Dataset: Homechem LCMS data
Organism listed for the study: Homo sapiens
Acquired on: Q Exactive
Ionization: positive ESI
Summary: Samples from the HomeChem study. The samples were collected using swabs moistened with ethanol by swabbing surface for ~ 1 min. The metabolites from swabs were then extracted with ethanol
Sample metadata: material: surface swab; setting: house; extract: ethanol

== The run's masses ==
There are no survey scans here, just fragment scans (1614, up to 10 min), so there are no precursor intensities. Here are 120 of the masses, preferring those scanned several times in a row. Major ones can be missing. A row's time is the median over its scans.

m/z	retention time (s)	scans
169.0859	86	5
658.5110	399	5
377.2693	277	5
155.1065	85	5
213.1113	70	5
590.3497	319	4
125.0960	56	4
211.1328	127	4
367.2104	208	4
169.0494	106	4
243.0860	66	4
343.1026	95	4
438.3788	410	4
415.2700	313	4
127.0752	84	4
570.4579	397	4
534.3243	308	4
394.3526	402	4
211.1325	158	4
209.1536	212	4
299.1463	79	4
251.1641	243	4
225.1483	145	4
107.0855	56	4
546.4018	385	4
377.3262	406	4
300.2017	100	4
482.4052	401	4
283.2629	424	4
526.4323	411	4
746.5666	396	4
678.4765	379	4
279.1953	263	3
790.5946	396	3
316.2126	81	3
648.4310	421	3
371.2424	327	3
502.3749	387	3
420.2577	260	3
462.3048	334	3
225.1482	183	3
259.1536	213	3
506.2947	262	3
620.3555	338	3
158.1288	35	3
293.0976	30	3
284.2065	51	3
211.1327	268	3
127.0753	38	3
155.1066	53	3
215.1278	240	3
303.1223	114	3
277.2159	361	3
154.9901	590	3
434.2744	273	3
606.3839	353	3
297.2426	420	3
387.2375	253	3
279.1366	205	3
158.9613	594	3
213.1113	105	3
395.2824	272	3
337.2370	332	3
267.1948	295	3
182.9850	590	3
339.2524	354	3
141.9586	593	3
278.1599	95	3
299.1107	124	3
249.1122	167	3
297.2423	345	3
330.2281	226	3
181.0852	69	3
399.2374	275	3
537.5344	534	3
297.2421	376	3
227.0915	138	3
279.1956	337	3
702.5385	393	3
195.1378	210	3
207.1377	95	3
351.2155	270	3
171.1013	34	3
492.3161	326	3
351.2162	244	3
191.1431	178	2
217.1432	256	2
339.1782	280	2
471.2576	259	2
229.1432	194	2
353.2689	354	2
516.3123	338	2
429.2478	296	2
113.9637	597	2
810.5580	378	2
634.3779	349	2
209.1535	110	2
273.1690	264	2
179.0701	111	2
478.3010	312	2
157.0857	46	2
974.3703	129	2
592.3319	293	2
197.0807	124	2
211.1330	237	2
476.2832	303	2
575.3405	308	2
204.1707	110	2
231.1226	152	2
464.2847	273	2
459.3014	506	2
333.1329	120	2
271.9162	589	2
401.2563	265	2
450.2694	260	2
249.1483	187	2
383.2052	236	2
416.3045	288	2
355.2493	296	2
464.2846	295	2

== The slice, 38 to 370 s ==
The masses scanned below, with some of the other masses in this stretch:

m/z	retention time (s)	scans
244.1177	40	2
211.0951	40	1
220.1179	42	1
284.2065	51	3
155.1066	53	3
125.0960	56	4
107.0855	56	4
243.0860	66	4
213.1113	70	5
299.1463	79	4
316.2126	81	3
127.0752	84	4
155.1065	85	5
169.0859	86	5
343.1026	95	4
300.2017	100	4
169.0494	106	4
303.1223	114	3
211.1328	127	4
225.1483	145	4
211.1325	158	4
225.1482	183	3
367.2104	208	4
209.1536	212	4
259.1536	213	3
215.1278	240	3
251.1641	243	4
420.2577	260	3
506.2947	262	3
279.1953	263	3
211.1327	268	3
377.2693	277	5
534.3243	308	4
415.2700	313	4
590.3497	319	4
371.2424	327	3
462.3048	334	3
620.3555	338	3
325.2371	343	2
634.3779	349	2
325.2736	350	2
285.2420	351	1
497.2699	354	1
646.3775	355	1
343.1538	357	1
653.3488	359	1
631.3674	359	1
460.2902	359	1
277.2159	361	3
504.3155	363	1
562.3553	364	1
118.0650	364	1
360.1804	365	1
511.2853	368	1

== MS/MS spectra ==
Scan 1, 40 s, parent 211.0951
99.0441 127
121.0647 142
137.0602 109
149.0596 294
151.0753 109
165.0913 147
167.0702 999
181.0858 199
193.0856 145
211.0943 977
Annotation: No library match. Formula: undetermined. Mass differences fit H2O to 193.0856. Low-mass fragments fit 165.0913 C10H13O2+, 137.0602 C8H9O2+, 121.0647 C8H9O+, 99.0441 C5H7O2+.

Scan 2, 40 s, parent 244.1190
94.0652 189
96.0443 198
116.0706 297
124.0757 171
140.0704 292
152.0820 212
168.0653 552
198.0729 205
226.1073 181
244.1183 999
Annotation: Tentative composition C11H18NO5+. This scan alone may not settle the call. Estimated probability 0.78.

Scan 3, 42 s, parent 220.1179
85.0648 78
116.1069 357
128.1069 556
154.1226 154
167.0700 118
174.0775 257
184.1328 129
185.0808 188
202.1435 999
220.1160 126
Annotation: Composition C9H18NO5+; not identified further. This scan alone may not settle the call.

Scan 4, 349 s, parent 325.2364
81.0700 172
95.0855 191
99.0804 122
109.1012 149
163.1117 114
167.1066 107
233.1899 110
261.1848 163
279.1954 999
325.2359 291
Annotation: A weak lead: FA 17:3;O2 ethyl ester, C19H32O4, [M+H]+. Estimated probability 0.57.

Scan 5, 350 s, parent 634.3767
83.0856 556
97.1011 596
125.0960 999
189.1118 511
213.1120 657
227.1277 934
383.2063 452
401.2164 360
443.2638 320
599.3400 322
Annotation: Ion C31H56NO12+, likely [M+NH4]+ of C31H52O12; structure open. Estimated probability 0.88.

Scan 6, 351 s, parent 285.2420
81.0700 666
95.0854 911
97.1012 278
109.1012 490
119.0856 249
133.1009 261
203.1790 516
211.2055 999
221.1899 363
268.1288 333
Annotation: Ion C17H33O3+, likely [M+H]+ of C17H32O3; structure open. Estimated probability 0.74.

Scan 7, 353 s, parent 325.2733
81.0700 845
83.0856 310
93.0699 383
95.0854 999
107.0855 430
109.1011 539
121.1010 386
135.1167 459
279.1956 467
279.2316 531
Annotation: Ion C20H37O3+, likely [M+H]+ of C20H36O3; structure open. Estimated probability 0.85. Class: Fatty Acyls.

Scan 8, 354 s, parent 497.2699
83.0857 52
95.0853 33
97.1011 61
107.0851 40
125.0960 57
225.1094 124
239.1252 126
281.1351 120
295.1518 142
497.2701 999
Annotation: Ion C24H42NaO9+, likely [M+Na]+ of C24H42O9; structure open. Estimated probability 0.82.

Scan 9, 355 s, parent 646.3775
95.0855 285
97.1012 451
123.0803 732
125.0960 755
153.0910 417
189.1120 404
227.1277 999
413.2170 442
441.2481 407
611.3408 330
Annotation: Ion C32H56NO12+, likely [M+NH4]+ of C32H52O12; structure open. Estimated probability 0.80.

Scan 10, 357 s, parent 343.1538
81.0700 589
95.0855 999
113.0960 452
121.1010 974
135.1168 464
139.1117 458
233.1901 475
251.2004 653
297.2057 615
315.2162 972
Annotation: Tentative composition C20H23O5+. This scan alone may not settle the call. Estimated probability 0.86.

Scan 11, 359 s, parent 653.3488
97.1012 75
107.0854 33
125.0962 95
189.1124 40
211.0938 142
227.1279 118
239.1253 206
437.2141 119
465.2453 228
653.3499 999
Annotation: Tentative composition C32H54NaO12+. Estimated probability 0.72.
Possible structures for C32H54O12 [M+Na]+ (probability):
  CCOC(=O)CCCCCCCC(=O)OCC(COC(=O)CCCCCCCC(=O)O)OC(=O)CCCCCCCC(=O)O (in silico) 11%
  other 89%

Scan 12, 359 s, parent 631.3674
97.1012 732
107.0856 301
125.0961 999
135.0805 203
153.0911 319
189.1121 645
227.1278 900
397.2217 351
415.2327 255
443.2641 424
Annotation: Ion C32H55O12+, likely [M+H]+ of C32H54O12; structure open. Estimated probability 0.81.

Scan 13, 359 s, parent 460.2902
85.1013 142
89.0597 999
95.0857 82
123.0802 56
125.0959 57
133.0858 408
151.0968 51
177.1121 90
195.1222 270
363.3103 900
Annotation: Ion C23H42NO8+, likely [M+NH4]+ of C23H38O8; structure open. This scan alone may not settle the call. Estimated probability 0.77.

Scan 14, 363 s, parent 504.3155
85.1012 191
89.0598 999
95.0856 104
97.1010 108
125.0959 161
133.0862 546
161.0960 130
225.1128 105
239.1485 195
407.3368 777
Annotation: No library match. Formula: undetermined. Low-mass fragments fit 133.0862 C6H13O3+, 97.1010 C7H13+, 95.0856 C7H11+, 89.0598 C4H9O2+, 85.1012 C6H13+. Commonly read as 133.0862 (polyethylene glycol unit), 89.0598 (polyethylene glycol unit), though other structures fit.

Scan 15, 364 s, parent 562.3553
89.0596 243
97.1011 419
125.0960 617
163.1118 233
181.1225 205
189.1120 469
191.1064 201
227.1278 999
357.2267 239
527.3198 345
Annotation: Tentative composition C28H52NO10+.

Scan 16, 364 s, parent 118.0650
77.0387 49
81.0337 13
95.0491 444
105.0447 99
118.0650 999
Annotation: Tentative composition C8H8N+.

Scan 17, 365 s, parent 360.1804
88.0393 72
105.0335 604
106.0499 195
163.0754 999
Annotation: Tentatively Di(propylene glycol) dibenzoate, CC(COCC(C)OC(=O)c1ccccc1)OC(=O)c1ccccc1 (C20H22O5, [M+NH4]+). Estimated probability 0.51. Class: Benzene and substituted derivatives.
Possible structures for C20H22O5 [M+NH4]+ (probability):
  Di(propylene glycol) dibenzoate, CC(COCC(C)OC(=O)c1ccccc1)OC(=O)c1ccccc1 51%
  2-(2-benzoyloxypropoxy)propyl benzoate, CC(COC(=O)c1ccccc1)OCC(C)OC(=O)c1ccccc1 20%
  2-(1-benzoyloxypropan-2-yloxy)propyl benzoate, CC(COC(=O)c1ccccc1)OC(C)COC(=O)c1ccccc1 11%
  3-(3-benzoyloxypropoxy)propyl benzoate, O=C(OCCCOCCCOC(=O)c1ccccc1)c1ccccc1 5%
  other 13%

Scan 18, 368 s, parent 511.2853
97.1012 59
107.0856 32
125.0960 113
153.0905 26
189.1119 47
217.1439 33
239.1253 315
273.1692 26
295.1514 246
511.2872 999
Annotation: Tentative composition C25H44NaO9+. Another ion of the same compound would help confirm this. Estimated probability 0.68.

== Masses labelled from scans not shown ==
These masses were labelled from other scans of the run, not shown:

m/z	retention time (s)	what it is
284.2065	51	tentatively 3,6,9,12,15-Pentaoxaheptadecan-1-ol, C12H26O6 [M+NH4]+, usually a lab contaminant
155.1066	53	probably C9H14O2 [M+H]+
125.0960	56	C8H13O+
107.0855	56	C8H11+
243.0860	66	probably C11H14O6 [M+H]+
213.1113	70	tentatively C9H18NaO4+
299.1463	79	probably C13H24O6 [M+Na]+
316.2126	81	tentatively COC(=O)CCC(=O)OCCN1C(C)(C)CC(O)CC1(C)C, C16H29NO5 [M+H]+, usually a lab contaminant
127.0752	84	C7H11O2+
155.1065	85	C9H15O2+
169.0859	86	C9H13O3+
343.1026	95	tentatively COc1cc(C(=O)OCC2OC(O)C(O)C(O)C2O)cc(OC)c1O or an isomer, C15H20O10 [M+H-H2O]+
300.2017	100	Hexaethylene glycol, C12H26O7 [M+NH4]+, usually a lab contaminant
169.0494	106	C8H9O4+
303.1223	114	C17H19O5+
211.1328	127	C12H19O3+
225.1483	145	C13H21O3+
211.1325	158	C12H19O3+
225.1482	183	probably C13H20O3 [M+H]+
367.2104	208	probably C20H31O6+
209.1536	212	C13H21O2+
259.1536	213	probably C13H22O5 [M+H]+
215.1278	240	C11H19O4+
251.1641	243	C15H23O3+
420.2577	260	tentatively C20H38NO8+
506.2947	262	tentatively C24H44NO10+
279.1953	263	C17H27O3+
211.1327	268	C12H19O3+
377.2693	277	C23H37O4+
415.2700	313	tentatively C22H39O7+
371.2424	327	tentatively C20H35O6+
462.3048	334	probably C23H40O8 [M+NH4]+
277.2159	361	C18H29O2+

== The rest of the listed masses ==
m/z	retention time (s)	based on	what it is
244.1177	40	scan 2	tentatively C11H18NO5+
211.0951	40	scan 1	unassigned
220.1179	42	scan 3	probably C9H18NO5+
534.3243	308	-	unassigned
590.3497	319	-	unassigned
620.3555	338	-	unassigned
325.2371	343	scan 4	tentatively FA 17:3;O2 ethyl ester, C19H32O4 [M+H]+
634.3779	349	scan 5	probably C31H52O12 [M+NH4]+
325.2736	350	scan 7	probably C20H36O3 [M+H]+
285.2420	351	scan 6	probably C17H32O3 [M+H]+
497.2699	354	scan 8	probably C24H42O9 [M+Na]+
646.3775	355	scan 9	probably C32H52O12 [M+NH4]+
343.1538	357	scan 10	tentatively C20H23O5+
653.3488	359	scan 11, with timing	probably [M+Na]+ of the molecule that gives 631.3674 (C32H54O12)
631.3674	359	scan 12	probably C32H54O12 [M+H]+
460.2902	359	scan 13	probably C23H38O8 [M+NH4]+
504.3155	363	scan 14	unassigned
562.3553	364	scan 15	tentatively C28H52NO10+
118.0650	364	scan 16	tentatively C8H8N+
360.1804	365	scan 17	tentatively Di(propylene glycol) dibenzoate, C20H22O5 [M+NH4]+, usually a lab contaminant
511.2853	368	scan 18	tentatively C25H44NaO9+

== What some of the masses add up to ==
- At 359 s, 2 masses probably come from one molecule, C32H54O12: 631.3674 [M+H]+ and 653.3488 [M+Na]+.